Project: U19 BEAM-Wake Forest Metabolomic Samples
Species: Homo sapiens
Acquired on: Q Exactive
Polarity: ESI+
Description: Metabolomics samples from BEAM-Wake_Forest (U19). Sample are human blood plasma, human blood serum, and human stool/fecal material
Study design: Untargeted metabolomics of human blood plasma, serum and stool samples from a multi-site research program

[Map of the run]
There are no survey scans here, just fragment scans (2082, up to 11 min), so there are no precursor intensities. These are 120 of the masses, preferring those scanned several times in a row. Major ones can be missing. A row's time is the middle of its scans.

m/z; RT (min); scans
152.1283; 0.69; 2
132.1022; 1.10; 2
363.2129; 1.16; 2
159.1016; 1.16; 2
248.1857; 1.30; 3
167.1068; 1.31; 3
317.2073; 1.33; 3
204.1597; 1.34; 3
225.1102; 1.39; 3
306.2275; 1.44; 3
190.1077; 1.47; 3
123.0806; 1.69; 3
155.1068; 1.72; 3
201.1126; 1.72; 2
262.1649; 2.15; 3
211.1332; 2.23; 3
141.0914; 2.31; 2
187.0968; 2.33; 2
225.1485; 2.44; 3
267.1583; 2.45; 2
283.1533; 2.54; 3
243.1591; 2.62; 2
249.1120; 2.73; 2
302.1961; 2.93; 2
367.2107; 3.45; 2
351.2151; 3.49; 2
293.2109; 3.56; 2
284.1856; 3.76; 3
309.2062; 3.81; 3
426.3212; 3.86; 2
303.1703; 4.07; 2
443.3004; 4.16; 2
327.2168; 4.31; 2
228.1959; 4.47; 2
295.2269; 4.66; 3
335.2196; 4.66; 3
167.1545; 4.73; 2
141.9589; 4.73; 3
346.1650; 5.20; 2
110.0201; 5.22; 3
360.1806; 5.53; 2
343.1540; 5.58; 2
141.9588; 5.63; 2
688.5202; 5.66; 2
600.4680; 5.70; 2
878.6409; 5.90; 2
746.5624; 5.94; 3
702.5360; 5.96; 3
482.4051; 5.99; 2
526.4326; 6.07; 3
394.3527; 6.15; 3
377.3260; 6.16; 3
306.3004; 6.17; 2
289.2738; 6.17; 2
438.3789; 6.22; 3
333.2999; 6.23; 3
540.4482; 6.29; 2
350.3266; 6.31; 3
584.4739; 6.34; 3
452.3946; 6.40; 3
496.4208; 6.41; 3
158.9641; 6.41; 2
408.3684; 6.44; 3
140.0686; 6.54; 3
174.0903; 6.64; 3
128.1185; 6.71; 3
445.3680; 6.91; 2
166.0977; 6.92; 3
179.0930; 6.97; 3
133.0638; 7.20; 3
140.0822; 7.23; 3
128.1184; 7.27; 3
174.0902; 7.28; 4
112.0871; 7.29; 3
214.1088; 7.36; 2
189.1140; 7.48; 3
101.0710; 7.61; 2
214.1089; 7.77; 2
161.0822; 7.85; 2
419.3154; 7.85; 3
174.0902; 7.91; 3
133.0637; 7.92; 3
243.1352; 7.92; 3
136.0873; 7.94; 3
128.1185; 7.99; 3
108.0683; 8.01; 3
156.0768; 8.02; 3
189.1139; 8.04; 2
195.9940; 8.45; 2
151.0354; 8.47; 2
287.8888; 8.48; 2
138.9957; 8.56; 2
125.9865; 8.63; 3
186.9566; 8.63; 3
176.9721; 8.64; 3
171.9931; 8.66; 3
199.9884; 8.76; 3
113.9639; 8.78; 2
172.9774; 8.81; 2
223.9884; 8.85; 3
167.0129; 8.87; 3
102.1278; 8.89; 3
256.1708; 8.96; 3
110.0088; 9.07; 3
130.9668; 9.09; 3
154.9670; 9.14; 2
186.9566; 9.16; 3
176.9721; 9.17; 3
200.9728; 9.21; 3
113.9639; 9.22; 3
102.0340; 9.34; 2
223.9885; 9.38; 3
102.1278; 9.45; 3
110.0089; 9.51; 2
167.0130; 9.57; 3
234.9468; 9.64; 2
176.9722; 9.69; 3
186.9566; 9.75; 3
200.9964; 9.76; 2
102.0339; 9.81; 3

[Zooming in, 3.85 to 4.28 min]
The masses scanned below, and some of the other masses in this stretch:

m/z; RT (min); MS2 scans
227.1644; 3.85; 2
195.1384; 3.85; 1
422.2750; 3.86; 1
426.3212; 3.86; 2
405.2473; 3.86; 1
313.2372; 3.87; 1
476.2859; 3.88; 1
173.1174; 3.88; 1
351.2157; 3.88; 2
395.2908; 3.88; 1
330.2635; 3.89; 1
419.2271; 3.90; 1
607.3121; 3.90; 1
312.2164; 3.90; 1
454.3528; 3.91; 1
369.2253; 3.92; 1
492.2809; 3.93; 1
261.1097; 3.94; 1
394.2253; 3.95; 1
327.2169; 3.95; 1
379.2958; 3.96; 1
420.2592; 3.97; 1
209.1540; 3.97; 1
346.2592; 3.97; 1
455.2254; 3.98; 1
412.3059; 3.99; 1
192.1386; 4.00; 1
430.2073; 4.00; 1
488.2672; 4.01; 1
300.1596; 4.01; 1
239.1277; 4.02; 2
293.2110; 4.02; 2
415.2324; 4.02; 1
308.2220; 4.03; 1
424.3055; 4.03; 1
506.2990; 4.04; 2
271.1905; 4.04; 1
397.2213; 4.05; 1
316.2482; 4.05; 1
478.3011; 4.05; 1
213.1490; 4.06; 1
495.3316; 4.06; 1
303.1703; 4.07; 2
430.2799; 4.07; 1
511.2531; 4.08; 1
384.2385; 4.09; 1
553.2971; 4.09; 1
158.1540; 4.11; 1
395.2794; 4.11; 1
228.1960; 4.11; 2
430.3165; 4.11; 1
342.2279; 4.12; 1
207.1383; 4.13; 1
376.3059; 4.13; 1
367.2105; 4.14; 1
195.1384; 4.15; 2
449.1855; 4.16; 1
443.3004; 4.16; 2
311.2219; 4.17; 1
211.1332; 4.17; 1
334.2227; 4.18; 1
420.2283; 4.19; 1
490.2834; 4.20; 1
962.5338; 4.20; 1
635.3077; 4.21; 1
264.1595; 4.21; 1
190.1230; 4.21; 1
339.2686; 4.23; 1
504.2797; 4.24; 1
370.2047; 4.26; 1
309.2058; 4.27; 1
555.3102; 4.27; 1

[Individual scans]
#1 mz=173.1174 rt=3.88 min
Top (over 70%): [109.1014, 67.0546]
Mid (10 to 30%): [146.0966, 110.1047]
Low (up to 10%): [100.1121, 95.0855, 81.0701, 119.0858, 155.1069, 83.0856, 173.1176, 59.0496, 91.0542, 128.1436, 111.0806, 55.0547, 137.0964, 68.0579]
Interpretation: Level 3: related to FA 9:2, with +H2O (+18.0106 Da). 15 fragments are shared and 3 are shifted. Ion formula C9H17O3+. The link is tentative.
Fragment ions:
m/z 55.0547 C4H7+ loss of C5H10O3
m/z 59.0496 C3H7O+ loss of C6H10O2
m/z 67.0546 C5H7+ loss of C4H10O3
m/z 81.0701 C6H9+ loss of C3H8O3
m/z 83.0856 C6H11+ loss of C3H6O3
m/z 91.0542 C7H7+
m/z 95.0855 C7H11+ loss of C2H6O3
m/z 109.1014 C8H13+ loss of CH2O2 + H2O
m/z 111.0806 C7H11O+ loss of C2H6O2
m/z 119.0858 C9H11+ loss of 3 H2O
m/z 137.0964 C9H13O+ loss of 2 H2O
m/z 155.1069 C9H15O2+ loss of H2O
m/z 173.1176 precursor

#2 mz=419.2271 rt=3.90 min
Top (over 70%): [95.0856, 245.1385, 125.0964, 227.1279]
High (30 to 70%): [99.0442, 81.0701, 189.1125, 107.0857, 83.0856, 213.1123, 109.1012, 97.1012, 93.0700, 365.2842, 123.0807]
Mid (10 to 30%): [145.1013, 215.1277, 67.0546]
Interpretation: Ion formula probably C20H35O9+.
Fragment ions:
m/z 67.0546 C5H7+
m/z 81.0701 C6H9+
m/z 83.0856 C6H11+
m/z 93.0700 C7H9+
m/z 95.0856 C7H11+
m/z 97.1012 C7H13+
m/z 99.0442 C5H7O2+
m/z 107.0857 C8H11+
m/z 109.1012 C8H13+
m/z 123.0807 C8H11O+
m/z 125.0964 C8H13O+
m/z 145.1013 C11H13+
m/z 189.1125 C9H17O4+
m/z 213.1123 C11H17O4+
m/z 215.1277 C11H19O4+
m/z 227.1279 C12H19O4+ loss of C8H16O5
m/z 245.1385 C12H21O5+ loss of C8H14O4

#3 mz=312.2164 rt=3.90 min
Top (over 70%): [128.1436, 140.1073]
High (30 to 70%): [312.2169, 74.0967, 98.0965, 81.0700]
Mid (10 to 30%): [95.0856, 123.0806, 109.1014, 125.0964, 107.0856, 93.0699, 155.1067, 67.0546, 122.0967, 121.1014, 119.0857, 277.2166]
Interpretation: Candidate ion formulas, none certain: C17H30NO4+ 0.57. Under C17H30NO4+: fragments: 155.1067 C9H15O2+, 125.0964 C8H13O+, 123.0806 C8H11O+, 121.1014 C9H13+, 119.0857 C9H11+, 109.1014 C8H13+, 107.0856 C8H11+, 95.0856 C7H11+, 93.0699 C7H9+, 81.0700 C6H9+, 67.0546 C5H7+. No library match.

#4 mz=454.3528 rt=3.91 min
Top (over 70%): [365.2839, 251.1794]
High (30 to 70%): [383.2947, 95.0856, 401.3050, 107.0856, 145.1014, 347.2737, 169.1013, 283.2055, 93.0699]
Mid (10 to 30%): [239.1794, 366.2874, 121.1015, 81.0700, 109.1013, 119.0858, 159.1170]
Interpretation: C26H48NO5+; most likely C26H44O5 as [M+NH4]+. No structure assigned. Class: Steroids and steroid derivatives.
Fragment ions:
m/z 81.0700 C6H9+
m/z 93.0699 C7H9+
m/z 95.0856 C7H11+
m/z 107.0856 C8H11+
m/z 109.1013 C8H13+
m/z 119.0858 C9H11+
m/z 121.1015 C9H13+
m/z 145.1014 C11H13+
m/z 159.1170 C12H15+
m/z 169.1013 C13H13+
m/z 239.1794 C18H23+
m/z 365.2839 C26H37O+
m/z 383.2947 C26H39O2+
m/z 401.3050 C26H41O3+ loss of 2 H2O + NH3

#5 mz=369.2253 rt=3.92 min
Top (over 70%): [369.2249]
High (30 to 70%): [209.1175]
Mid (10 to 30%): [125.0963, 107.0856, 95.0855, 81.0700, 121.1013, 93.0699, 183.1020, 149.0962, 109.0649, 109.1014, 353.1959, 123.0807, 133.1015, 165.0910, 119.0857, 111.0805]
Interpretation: Small ions: 149.0962 C10H13O+, 133.1015 C10H13+, 125.0963 C8H13O+, 123.0807 C8H11O+, 121.1013 C9H13+, 119.0857 C9H11+, 111.0805 C7H11O+, 109.1014 C8H13+, 109.0649 C7H9O+, 107.0856 C8H11+, 95.0855 C7H11+, 93.0699 C7H9+, 81.0700 C6H9+. No formula scored well. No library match.

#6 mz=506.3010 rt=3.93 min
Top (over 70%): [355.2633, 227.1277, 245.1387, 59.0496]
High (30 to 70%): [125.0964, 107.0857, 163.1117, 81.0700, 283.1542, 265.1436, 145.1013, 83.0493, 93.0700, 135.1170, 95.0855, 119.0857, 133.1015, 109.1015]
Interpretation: Small ions: 163.1117 C11H15O+, 145.1013 C11H13+, 135.1170 C10H15+, 133.1015 C10H13+, 125.0964 C8H13O+, 119.0857 C9H11+, 109.1015 C8H13+, 107.0857 C8H11+, 95.0855 C7H11+, 93.0700 C7H9+, 83.0493 C5H7O+, 81.0700 C6H9+, 59.0496 C3H7O+. Candidate ion formulas, none certain: C23H50KNO6P+ 0.27. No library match.

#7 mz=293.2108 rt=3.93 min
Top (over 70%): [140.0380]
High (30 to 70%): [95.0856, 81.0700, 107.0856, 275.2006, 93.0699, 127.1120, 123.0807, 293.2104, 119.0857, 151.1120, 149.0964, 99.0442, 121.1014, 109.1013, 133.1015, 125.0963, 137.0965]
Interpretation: Composition C18H29O3+; not identified further.
Fragment ions:
m/z 81.0700 C6H9+
m/z 93.0699 C7H9+
m/z 95.0856 C7H11+ loss of C11H18O3
m/z 99.0442 C5H7O2+ loss of C13H22O
m/z 107.0856 C8H11+ loss of C10H18O3
m/z 109.1013 C8H13+ loss of C10H16O3
m/z 119.0857 C9H11+ loss of C9H18O3
m/z 121.1014 C9H13+ loss of C9H16O3
m/z 123.0807 C8H11O+ loss of C10H18O2
m/z 125.0963 C8H13O+ loss of C10H16O2
m/z 127.1120 C8H15O+ loss of C10H14O2
m/z 133.1015 C10H13+ loss of C8H16O3
m/z 137.0965 C9H13O+ loss of C9H16O2
m/z 149.0964 C10H13O+ loss of C8H16O2
m/z 151.1120 C10H15O+ loss of C8H14O2
m/z 275.2006 C18H27O2+ loss of H2O
m/z 293.2104 precursor

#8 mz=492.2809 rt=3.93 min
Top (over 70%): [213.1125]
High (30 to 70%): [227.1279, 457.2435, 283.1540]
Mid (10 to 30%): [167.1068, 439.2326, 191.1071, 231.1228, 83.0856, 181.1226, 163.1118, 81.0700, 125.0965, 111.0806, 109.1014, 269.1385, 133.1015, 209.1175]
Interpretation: Ion formula probably C23H42NO10+.
Fragment ions:
m/z 81.0700 C6H9+
m/z 83.0856 C6H11+
m/z 109.1014 C8H13+
m/z 111.0806 C7H11O+
m/z 125.0965 C8H13O+
m/z 133.1015 C10H13+
m/z 163.1118 C11H15O+
m/z 167.1068 C10H15O2+
m/z 181.1226 C11H17O2+
m/z 191.1071 C12H15O2+
m/z 209.1175 C12H17O3+
m/z 213.1125 C11H17O4+
m/z 227.1279 C12H19O4+
m/z 231.1228 C11H19O5+
m/z 269.1385 C14H21O5+
m/z 283.1540 C15H23O5+
m/z 439.2326 C23H35O8+ loss of 2 H2O + NH3
m/z 457.2435 C23H37O9+ loss of H2O + NH3

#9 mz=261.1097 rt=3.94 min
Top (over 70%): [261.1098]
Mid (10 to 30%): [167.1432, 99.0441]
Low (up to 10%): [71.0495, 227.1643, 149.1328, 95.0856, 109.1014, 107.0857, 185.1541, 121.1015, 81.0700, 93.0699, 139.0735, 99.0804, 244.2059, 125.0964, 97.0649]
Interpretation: C13H18NaO4+; most likely C13H18O4 as [M+Na]+. No structure assigned. This ion alone may not settle the call.
Fragment ions:
m/z 71.0495 C4H7O+ loss of C9H11NaO3
m/z 81.0700 C6H9+ loss of C7H9NaO4
m/z 93.0699 C7H9+ loss of C6H9NaO4
m/z 95.0856 C7H11+ loss of C6H7NaO4
m/z 97.0649 C6H9O+ loss of C7H9NaO3
m/z 99.0441 C5H7O2+ loss of C8H11NaO2
m/z 99.0804 C6H11O+ loss of C7H7NaO3
m/z 107.0857 C8H11+ loss of C5H7NaO4
m/z 109.1014 C8H13+ loss of C5H5NaO4
m/z 121.1015 C9H13+ loss of C4H5NaO4
m/z 125.0964 C8H13O+ loss of C5H5NaO3
m/z 139.0735 C6H12NaO2+ loss of C7H6O2
m/z 149.1328 C11H17+ loss of C2HNaO4
m/z 261.1098 precursor

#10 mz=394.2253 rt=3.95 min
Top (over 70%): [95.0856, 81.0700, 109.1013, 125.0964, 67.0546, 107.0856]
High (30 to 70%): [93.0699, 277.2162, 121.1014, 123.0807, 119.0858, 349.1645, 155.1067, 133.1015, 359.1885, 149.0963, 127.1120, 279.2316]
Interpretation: C18H36NO6S+; most likely C18H32O6S as [M+NH4]+. No structure assigned.
Fragment ions:
m/z 67.0546 C5H7+
m/z 81.0700 C6H9+
m/z 93.0699 C7H9+
m/z 95.0856 C7H11+
m/z 107.0856 C8H11+
m/z 109.1013 C8H13+
m/z 119.0858 C9H11+
m/z 121.1014 C9H13+
m/z 123.0807 C8H11O+
m/z 125.0964 C8H13O+
m/z 127.1120 C8H15O+
m/z 133.1015 C10H13+
m/z 149.0963 C10H13O+
m/z 155.1067 C9H15O2+
m/z 359.1885 C18H31O5S+ loss of H2O + NH3

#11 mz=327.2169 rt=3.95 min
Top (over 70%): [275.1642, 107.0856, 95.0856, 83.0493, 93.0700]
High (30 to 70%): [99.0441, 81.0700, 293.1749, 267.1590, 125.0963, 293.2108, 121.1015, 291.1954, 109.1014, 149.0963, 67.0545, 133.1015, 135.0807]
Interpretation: Neutral losses: 2 H2O to 291.1954. Small ions: 149.0963 C10H13O+, 135.0807 C9H11O+, 133.1015 C10H13+, 125.0963 C8H13O+, 121.1015 C9H13+, 109.1014 C8H13+, 107.0856 C8H11+, 99.0441 C5H7O2+, 95.0856 C7H11+, 93.0700 C7H9+, 83.0493 C5H7O+, 81.0700 C6H9+, 67.0545 C5H7+. No formula scored well. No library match.

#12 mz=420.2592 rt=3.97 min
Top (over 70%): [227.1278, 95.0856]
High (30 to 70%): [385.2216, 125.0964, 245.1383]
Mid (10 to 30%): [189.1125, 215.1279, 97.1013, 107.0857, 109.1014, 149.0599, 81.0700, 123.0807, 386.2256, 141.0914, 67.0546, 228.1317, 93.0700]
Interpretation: Ion formula probably C20H38NO8+.
Fragment ions:
m/z 67.0546 C5H7+
m/z 81.0700 C6H9+
m/z 93.0700 C7H9+
m/z 95.0856 C7H11+
m/z 97.1013 C7H13+
m/z 107.0857 C8H11+
m/z 109.1014 C8H13+
m/z 123.0807 C8H11O+
m/z 125.0964 C8H13O+
m/z 141.0914 C8H13O2+
m/z 149.0599 C9H9O2+
m/z 189.1125 C9H17O4+
m/z 215.1279 C11H19O4+
m/z 227.1278 C12H19O4+ loss of C8H19NO4
m/z 245.1383 C12H21O5+ loss of C8H17NO3
m/z 385.2216 C20H33O7+ loss of H2O + NH3

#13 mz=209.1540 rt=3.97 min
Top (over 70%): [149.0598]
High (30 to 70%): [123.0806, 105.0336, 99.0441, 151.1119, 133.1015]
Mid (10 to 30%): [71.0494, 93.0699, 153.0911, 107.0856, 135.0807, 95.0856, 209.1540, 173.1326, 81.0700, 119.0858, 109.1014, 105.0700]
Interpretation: C13H21O2+; most likely C13H20O2 as [M+H]+. No structure assigned.
Fragment ions:
m/z 71.0494 C4H7O+ loss of C9H14O
m/z 81.0700 C6H9+ loss of C7H12O2
m/z 93.0699 C7H9+ loss of C6H12O2
m/z 95.0856 C7H11+ loss of C6H10O2
m/z 99.0441 C5H7O2+ loss of C8H14
m/z 105.0336 C7H5O+
m/z 105.0700 C8H9+ loss of C5H12O2
m/z 107.0856 C8H11+ loss of C5H10O2
m/z 109.1014 C8H13+ loss of C5H8O2
m/z 119.0858 C9H11+ loss of C4H10O2
m/z 123.0806 C8H11O+ loss of C5H10O
m/z 133.1015 C10H13+ loss of C3H8O2
m/z 135.0807 C9H11O+ loss of C4H10O
m/z 151.1119 C10H15O+ loss of C3H6O
m/z 153.0911 C9H13O2+ loss of C4H8
m/z 173.1326 C13H17+ loss of 2 H2O
m/z 209.1540 precursor

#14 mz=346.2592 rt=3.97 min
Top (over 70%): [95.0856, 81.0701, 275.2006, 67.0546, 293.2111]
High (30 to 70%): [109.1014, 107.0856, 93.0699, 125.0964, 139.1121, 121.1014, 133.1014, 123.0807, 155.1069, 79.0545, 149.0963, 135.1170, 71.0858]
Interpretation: Composition C18H36NO5+; not identified further.
Fragment ions:
m/z 67.0546 C5H7+
m/z 71.0858 C5H11+
m/z 79.0545 C6H7+
m/z 81.0701 C6H9+
m/z 93.0699 C7H9+
m/z 95.0856 C7H11+
m/z 107.0856 C8H11+
m/z 109.1014 C8H13+
m/z 121.1014 C9H13+
m/z 123.0807 C8H11O+
m/z 125.0964 C8H13O+
m/z 133.1014 C10H13+
m/z 135.1170 C10H15+
m/z 139.1121 C9H15O+
m/z 149.0963 C10H13O+
m/z 155.1069 C9H15O2+ loss of C9H21NO3
m/z 275.2006 C18H27O2+
m/z 293.2111 C18H29O3+ loss of 2 H2O + NH3

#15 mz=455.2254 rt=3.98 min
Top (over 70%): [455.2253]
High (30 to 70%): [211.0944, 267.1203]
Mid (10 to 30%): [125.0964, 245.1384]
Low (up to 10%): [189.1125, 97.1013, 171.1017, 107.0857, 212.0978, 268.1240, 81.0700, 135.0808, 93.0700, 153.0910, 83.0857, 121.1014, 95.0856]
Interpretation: Ion formula probably C21H36NaO9+.
Fragment ions:
m/z 81.0700 C6H9+
m/z 83.0857 C6H11+
m/z 93.0700 C7H9+
m/z 97.1013 C7H13+
m/z 107.0857 C8H11+
m/z 121.1014 C9H13+
m/z 125.0964 C8H13O+
m/z 135.0808 C9H11O+
m/z 153.0910 C9H13O2+
m/z 171.1017 C9H15O3+
m/z 189.1125 C9H17O4+
m/z 211.0944 C9H16NaO4+
m/z 245.1384 C12H21O5+
m/z 267.1203 C12H20NaO5+ loss of C9H16O4
m/z 455.2253 precursor

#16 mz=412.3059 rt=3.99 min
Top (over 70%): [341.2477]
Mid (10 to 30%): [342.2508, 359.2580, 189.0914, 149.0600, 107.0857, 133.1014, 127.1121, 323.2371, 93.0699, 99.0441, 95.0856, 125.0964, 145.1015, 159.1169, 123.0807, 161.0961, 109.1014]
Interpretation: C23H42NO5+; most likely C23H38O5 as [M+NH4]+. No structure assigned.
Fragment ions:
m/z 93.0699 C7H9+
m/z 95.0856 C7H11+
m/z 99.0441 C5H7O2+
m/z 107.0857 C8H11+
m/z 109.1014 C8H13+
m/z 123.0807 C8H11O+
m/z 125.0964 C8H13O+
m/z 127.1121 C8H15O+
m/z 133.1014 C10H13+
m/z 145.1015 C11H13+
m/z 149.0600 C9H9O2+
m/z 159.1169 C12H15+
m/z 161.0961 C11H13O+
m/z 189.0914 C12H13O2+
m/z 323.2371 C23H31O+
m/z 341.2477 C23H33O2+
m/z 359.2580 C23H35O3+ loss of 2 H2O + NH3

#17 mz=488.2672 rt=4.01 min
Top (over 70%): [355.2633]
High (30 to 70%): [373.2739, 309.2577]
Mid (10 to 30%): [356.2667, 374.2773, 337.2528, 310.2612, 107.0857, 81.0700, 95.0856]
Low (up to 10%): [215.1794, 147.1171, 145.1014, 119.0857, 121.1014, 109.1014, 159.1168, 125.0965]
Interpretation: C24H42NO7S+; most likely C24H38O7S as [M+NH4]+. No structure assigned.

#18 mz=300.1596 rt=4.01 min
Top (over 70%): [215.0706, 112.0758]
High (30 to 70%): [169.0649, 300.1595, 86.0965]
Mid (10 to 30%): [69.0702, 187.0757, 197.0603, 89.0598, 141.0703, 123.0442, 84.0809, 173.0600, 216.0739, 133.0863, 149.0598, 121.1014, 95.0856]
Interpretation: C18H22NO3+; most likely C18H21NO3 as [M+H]+. No structure assigned.
Ranked candidates for C18H21NO3 [M+H]+:
O=C(C=CC=CC=Cc1ccc(O)c(O)c1)N1CCCCC1 (45%)
O=C(CC=CC=Cc1ccc2c(c1)OCO2)N1CCCCC1 (9%)
not listed (46%)
Fragment ions:
m/z 69.0702 C5H9+
m/z 84.0809 C5H10N+
m/z 86.0965 C5H12N+
m/z 95.0856 C7H11+
m/z 112.0758 C6H10NO+ loss of C12H12O2
m/z 121.1014 C9H13+ loss of C9H9NO3
m/z 123.0442 C7H7O2+ loss of C11H15NO
m/z 141.0703 C11H9+ loss of C7H13NO3
m/z 149.0598 C9H9O2+ loss of C9H13NO
m/z 169.0649 C12H9O+ loss of C6H13NO2
m/z 173.0600 C11H9O2+ loss of C7H13NO
m/z 187.0757 C12H11O2+ loss of C6H11NO
m/z 197.0603 C13H9O2+ loss of C5H13NO
m/z 215.0706 C13H11O3+ loss of C5H11N
m/z 300.1595 precursor

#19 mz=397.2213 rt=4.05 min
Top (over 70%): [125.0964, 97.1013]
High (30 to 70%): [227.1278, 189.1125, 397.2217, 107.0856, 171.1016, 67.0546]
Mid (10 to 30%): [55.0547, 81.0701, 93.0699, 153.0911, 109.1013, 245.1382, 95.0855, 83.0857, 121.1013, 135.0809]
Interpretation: Ion formula probably C21H33O7+. This ion alone may not settle the call.
Fragment ions:
m/z 55.0547 C4H7+
m/z 67.0546 C5H7+
m/z 81.0701 C6H9+
m/z 83.0857 C6H11+
m/z 93.0699 C7H9+
m/z 95.0855 C7H11+
m/z 97.1013 C7H13+
m/z 107.0856 C8H11+
m/z 109.1013 C8H13+
m/z 121.1013 C9H13+
m/z 125.0964 C8H13O+
m/z 135.0809 C9H11O+
m/z 153.0911 C9H13O2+
m/z 171.1016 C9H15O3+
m/z 189.1125 C9H17O4+
m/z 227.1278 C12H19O4+ loss of C9H14O3
m/z 245.1382 C12H21O5+ loss of C9H12O2
m/z 397.2217 precursor

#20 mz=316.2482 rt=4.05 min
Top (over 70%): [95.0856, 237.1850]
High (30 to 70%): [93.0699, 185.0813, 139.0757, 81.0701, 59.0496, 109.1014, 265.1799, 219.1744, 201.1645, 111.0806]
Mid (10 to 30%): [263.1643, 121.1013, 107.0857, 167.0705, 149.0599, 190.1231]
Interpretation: C17H34NO4+; most likely C17H30O4 as [M+NH4]+. No structure assigned.
Fragment ions:
m/z 59.0496 C3H7O+
m/z 81.0701 C6H9+
m/z 93.0699 C7H9+
m/z 95.0856 C7H11+
m/z 107.0857 C8H11+
m/z 109.1014 C8H13+
m/z 111.0806 C7H11O+
m/z 121.1013 C9H13+
m/z 139.0757 C8H11O2+
m/z 149.0599 C9H9O2+
m/z 167.0705 C9H11O3+
m/z 201.1645 C15H21+
m/z 219.1744 C15H23O+
m/z 237.1850 C15H25O2+

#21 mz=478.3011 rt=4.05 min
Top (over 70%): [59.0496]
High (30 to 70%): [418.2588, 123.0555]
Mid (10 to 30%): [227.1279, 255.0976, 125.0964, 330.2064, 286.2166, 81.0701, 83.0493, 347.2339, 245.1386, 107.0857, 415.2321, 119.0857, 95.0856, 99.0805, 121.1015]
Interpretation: Ion formula probably C23H44NO9+. A better scan would help confirm this.
Fragment ions:
m/z 59.0496 C3H7O+
m/z 81.0701 C6H9+
m/z 83.0493 C5H7O+
m/z 95.0856 C7H11+
m/z 99.0805 C6H11O+
m/z 107.0857 C8H11+
m/z 119.0857 C9H11+
m/z 121.1015 C9H13+
m/z 125.0964 C8H13O+
m/z 227.1279 C12H19O4+
m/z 245.1386 C12H21O5+
m/z 330.2064 C20H28NO3+
m/z 415.2321 C21H35O8+

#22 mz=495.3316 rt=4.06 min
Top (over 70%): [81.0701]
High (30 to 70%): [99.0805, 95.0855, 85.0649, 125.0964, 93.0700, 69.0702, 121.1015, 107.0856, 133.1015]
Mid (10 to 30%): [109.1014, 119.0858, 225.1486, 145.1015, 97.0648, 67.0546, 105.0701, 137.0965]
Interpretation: Composition C28H47O7+; not identified further.
Ranked candidates for C28H46O7 [M+H]+:
Pladienolide A, CCC(O)C(C)C1OC1CC(C)C=CC=C(C)C1OC(=O)CC(O)CCC(C)(O)C(O)C=CC1C (10%)
CCC(O)C(C)C1OC1CC(C)C=CC=CC1OC(=O)C(C)C(O)CCC(C)(O)C(O)C=CC1C (7%)
CCC(O)C(C)C1OC1CC(C)(O)C=CC=C(C)C1OC(=O)CC(O)CCC(C)(O)CC=CC1C (4%)
CCC(O)C(C)C1OC1CC(C)C=CC=C(C)C1OC(=O)CC(O)CCC(C)(O)CCC(=O)C1C (3%)
not listed (76%)
Fragment ions:
m/z 67.0546 C5H7+
m/z 69.0702 C5H9+
m/z 81.0701 C6H9+
m/z 85.0649 C5H9O+
m/z 93.0700 C7H9+
m/z 95.0855 C7H11+
m/z 97.0648 C6H9O+
m/z 99.0805 C6H11O+
m/z 105.0701 C8H9+
m/z 107.0856 C8H11+
m/z 109.1014 C8H13+
m/z 119.0858 C9H11+
m/z 121.1015 C9H13+
m/z 125.0964 C8H13O+
m/z 133.1015 C10H13+
m/z 137.0965 C9H13O+
m/z 145.1015 C11H13+
m/z 225.1486 C13H21O3+

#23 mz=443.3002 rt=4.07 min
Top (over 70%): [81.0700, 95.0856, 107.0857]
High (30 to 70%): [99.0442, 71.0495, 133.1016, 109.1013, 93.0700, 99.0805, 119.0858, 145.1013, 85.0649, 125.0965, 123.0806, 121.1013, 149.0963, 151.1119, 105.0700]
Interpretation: Ion formula probably C24H43O7+. A better scan would help confirm this.
Fragment ions:
m/z 71.0495 C4H7O+
m/z 81.0700 C6H9+
m/z 85.0649 C5H9O+
m/z 93.0700 C7H9+
m/z 95.0856 C7H11+
m/z 99.0442 C5H7O2+
m/z 99.0805 C6H11O+
m/z 105.0700 C8H9+
m/z 107.0857 C8H11+
m/z 109.1013 C8H13+
m/z 119.0858 C9H11+
m/z 121.1013 C9H13+
m/z 123.0806 C8H11O+
m/z 125.0965 C8H13O+
m/z 133.1016 C10H13+
m/z 145.1013 C11H13+
m/z 149.0963 C10H13O+
m/z 151.1119 C10H15O+

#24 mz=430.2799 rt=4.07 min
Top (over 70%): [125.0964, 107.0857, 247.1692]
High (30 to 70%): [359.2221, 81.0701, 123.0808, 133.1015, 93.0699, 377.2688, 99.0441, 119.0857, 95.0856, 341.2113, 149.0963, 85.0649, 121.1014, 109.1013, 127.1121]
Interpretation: C22H40NO7+; most likely C22H36O7 as [M+NH4]+. No structure assigned.
Fragment ions:
m/z 81.0701 C6H9+
m/z 85.0649 C5H9O+
m/z 93.0699 C7H9+
m/z 95.0856 C7H11+
m/z 99.0441 C5H7O2+
m/z 107.0857 C8H11+
m/z 109.1013 C8H13+
m/z 119.0857 C9H11+
m/z 121.1014 C9H13+
m/z 123.0808 C8H11O+
m/z 125.0964 C8H13O+
m/z 127.1121 C8H15O+
m/z 133.1015 C10H13+
m/z 149.0963 C10H13O+
m/z 341.2113 C22H29O3+
m/z 359.2221 C22H31O4+

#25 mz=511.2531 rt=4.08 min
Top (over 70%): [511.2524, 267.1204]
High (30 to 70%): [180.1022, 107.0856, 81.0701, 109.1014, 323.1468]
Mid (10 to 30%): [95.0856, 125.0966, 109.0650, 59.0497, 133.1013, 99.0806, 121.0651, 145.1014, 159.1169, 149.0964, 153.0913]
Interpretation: Ion formula probably C24H40NaO10+. This ion alone may not settle the call.
Fragment ions:
m/z 59.0497 C3H7O+
m/z 81.0701 C6H9+
m/z 95.0856 C7H11+
m/z 99.0806 C6H11O+
m/z 107.0856 C8H11+
m/z 109.0650 C7H9O+
m/z 109.1014 C8H13+
m/z 121.0651 C8H9O+
m/z 125.0966 C8H13O+
m/z 133.1013 C10H13+
m/z 145.1014 C11H13+
m/z 149.0964 C10H13O+
m/z 153.0913 C9H13O2+
m/z 159.1169 C12H15+
m/z 267.1204 C12H20NaO5+
m/z 323.1468 C15H24NaO6+ loss of C9H16O4
m/z 511.2524 precursor

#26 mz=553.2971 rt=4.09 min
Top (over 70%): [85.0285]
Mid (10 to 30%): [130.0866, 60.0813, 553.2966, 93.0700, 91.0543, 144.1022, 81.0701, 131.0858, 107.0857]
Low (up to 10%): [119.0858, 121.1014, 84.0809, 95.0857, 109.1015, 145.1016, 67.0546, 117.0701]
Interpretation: Candidate ion formulas, none certain: C24H45N2O12+ 0.56. Under C24H45N2O12+: fragment formulas: 145.1016 C11H13+, 144.1022 C7H14NO2+, 131.0858 C10H11+, 130.0866 C6H12NO2+, 121.1014 C9H13+, 119.0858 C9H11+, 117.0701 C9H9+, 109.1015 C8H13+, 107.0857 C8H11+, 95.0857 C7H11+, 93.0700 C7H9+, 91.0543 C7H7+, 85.0285 C4H5O2+, 84.0809 C5H10N+, 81.0701 C6H9+, 67.0546 C5H7+, 60.0813 C3H10N+. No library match.

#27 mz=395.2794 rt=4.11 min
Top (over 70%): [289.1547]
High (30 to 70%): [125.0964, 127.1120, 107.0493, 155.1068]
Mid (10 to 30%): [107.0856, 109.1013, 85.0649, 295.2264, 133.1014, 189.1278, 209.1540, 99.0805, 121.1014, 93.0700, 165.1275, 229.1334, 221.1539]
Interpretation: Ion formula probably C23H39O5+.
Fragment ions:
m/z 85.0649 C5H9O+
m/z 93.0700 C7H9+
m/z 99.0805 C6H11O+
m/z 107.0493 C7H7O+
m/z 107.0856 C8H11+
m/z 109.1013 C8H13+
m/z 121.1014 C9H13+
m/z 125.0964 C8H13O+
m/z 127.1120 C8H15O+
m/z 133.1014 C10H13+
m/z 155.1068 C9H15O2+
m/z 165.1275 C11H17O+
m/z 189.1278 C13H17O+
m/z 209.1540 C13H21O2+ loss of C10H18O3
m/z 221.1539 C14H21O2+ loss of C9H18O3
m/z 295.2264 C18H31O3+ loss of C5H8O2

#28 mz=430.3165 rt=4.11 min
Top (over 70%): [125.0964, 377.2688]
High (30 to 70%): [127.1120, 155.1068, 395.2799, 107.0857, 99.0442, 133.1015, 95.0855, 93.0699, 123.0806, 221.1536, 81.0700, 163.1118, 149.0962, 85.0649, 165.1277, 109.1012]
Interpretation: C23H44NO6+; most likely C23H40O6 as [M+NH4]+. No structure assigned.
Fragment ions:
m/z 81.0700 C6H9+
m/z 85.0649 C5H9O+
m/z 93.0699 C7H9+
m/z 95.0855 C7H11+
m/z 99.0442 C5H7O2+
m/z 107.0857 C8H11+
m/z 109.1012 C8H13+
m/z 123.0806 C8H11O+
m/z 125.0964 C8H13O+
m/z 127.1120 C8H15O+
m/z 133.1015 C10H13+
m/z 149.0962 C10H13O+
m/z 155.1068 C9H15O2+
m/z 163.1118 C11H15O+
m/z 165.1277 C11H17O+
m/z 221.1536 C14H21O2+
m/z 377.2688 C23H37O4+ loss of 2 H2O + NH3
m/z 395.2799 C23H39O5+ loss of H2O + NH3

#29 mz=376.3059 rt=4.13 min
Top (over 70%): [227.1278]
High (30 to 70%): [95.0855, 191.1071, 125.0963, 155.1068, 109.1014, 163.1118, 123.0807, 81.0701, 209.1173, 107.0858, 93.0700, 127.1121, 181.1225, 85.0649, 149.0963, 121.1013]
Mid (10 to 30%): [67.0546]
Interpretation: C20H42NO5+; most likely C20H38O5 as [M+NH4]+. No structure assigned. A better scan would help confirm this.
Fragment ions:
m/z 67.0546 C5H7+
m/z 81.0701 C6H9+
m/z 85.0649 C5H9O+
m/z 93.0700 C7H9+
m/z 95.0855 C7H11+
m/z 107.0858 C8H11+
m/z 109.1014 C8H13+
m/z 121.1013 C9H13+
m/z 123.0807 C8H11O+
m/z 125.0963 C8H13O+
m/z 127.1121 C8H15O+
m/z 149.0963 C10H13O+
m/z 155.1068 C9H15O2+
m/z 163.1118 C11H15O+
m/z 181.1225 C11H17O2+
m/z 191.1071 C12H15O2+

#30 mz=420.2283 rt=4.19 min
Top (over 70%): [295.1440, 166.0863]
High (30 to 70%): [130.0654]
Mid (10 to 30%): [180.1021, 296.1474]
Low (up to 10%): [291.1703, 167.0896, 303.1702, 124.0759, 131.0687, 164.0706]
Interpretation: Ion formula probably C25H30N3O3+.
Fragment ions:
m/z 130.0654 C9H8N+
m/z 166.0863 C9H12NO2+
m/z 180.1021 C10H14NO2+
m/z 291.1703 C16H23N2O3+ loss of C9H7N
m/z 295.1440 C18H19N2O2+ loss of C7H11NO
m/z 303.1702 C17H23N2O3+ loss of C8H7N

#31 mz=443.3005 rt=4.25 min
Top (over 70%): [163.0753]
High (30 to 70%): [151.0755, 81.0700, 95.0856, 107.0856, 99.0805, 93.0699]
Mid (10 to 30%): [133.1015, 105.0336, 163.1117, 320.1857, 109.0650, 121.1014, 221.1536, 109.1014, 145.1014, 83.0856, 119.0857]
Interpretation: Ion formula probably C24H43O7+.
Fragment ions:
m/z 81.0700 C6H9+
m/z 83.0856 C6H11+
m/z 93.0699 C7H9+
m/z 95.0856 C7H11+
m/z 99.0805 C6H11O+
m/z 105.0336 C7H5O+
m/z 107.0856 C8H11+
m/z 109.0650 C7H9O+
m/z 109.1014 C8H13+
m/z 119.0857 C9H11+
m/z 121.1014 C9H13+
m/z 133.1015 C10H13+
m/z 145.1014 C11H13+
m/z 151.0755 C9H11O2+
m/z 163.0753 C10H11O2+
m/z 163.1117 C11H15O+
m/z 221.1536 C14H21O2+

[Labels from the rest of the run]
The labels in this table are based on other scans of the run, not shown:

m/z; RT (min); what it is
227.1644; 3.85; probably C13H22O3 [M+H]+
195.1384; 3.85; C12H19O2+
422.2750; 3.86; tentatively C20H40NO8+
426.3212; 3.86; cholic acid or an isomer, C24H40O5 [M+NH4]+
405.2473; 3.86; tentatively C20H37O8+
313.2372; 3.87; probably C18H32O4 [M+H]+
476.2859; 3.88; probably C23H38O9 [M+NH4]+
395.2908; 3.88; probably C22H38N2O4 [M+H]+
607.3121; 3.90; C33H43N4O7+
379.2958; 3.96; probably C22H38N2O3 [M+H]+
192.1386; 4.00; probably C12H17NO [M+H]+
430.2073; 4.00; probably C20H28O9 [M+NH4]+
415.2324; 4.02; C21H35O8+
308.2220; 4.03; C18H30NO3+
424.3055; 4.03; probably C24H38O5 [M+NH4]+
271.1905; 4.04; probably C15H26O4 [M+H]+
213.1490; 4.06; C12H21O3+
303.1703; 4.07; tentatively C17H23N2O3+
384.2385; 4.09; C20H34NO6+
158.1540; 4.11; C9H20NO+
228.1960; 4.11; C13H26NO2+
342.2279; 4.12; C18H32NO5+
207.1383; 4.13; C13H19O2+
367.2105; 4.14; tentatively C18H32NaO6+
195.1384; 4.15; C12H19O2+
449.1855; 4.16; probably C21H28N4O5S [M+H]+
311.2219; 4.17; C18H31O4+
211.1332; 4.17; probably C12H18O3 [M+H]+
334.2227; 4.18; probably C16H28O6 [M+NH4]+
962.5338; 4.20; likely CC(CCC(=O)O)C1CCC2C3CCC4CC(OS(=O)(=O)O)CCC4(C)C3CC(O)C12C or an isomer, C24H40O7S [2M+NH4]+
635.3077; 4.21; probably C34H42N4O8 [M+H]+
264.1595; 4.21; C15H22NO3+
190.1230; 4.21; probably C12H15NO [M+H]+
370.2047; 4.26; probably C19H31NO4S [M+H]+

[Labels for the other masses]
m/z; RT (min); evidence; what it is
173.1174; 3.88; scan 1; C9H17O3+
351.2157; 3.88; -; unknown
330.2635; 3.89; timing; probably [M+NH4]+ of the molecule that gives 313.2372 (C18H32O4)
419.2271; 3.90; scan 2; tentatively C20H35O9+
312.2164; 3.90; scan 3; unknown
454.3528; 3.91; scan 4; probably C26H44O5 [M+NH4]+
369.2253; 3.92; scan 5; unknown
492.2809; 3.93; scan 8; tentatively C23H42NO10+
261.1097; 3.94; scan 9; probably C13H18O4 [M+Na]+
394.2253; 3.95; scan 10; probably C18H32O6S [M+NH4]+
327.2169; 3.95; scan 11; unknown
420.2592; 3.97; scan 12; tentatively C20H38NO8+
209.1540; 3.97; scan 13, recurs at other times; probably C13H20O2 [M+H]+ (perhaps background, or a peak's tail)
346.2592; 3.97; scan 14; C18H36NO5+
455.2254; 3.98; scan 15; tentatively C21H36NaO9+
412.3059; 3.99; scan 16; probably C23H38O5 [M+NH4]+
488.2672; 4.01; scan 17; probably C24H38O7S [M+NH4]+
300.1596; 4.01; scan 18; probably C18H21NO3 [M+H]+
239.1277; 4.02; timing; probably [M+H]+ of the molecule that gives 261.1097 (C13H18O4)
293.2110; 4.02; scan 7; C18H29O3+
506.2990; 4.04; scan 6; unknown
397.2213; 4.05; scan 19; tentatively C21H33O7+
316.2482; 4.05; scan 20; probably C17H30O4 [M+NH4]+
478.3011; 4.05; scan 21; tentatively C23H44NO9+
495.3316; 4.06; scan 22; C28H47O7+
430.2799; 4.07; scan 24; probably C22H36O7 [M+NH4]+
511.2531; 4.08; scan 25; tentatively C24H40NaO10+
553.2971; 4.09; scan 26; unknown
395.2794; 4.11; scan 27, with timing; probably [M+H-H2O]+ of the molecule that gives 430.3165 (C23H40O6)
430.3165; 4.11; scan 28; probably C23H40O6 [M+NH4]+
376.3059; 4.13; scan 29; probably C20H38O5 [M+NH4]+
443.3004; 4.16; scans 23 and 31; tentatively C24H43O7+
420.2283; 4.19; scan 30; tentatively C25H30N3O3+
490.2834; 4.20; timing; probably [M+NH4]+ of the molecule that gives 962.5338 (C24H40O7S)
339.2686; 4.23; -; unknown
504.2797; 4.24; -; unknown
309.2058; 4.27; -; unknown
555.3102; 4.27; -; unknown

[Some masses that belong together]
- At 3.87 min, 2 masses probably come from one molecule, C18H32O4: 313.2372 [M+H]+ and 330.2635 [M+NH4]+.
- At 3.94 min, 2 masses probably come from one molecule, C13H18O4: 261.1097 [M+Na]+ and 239.1277 [M+H]+.
- At 4.11 min, 2 masses probably come from one molecule, C23H40O6: 430.3165 [M+NH4]+ and 395.2794 [M+H-H2O]+.
- At 4.20 min, 2 masses probably come from one molecule, likely CC(CCC(=O)O)C1CCC2C3CCC4CC(OS(=O)(=O)O)CCC4(C)C3CC(O)C12C or an isomer (C24H40O7S): 962.5338 [2M+NH4]+ and 490.2834 [M+NH4]+.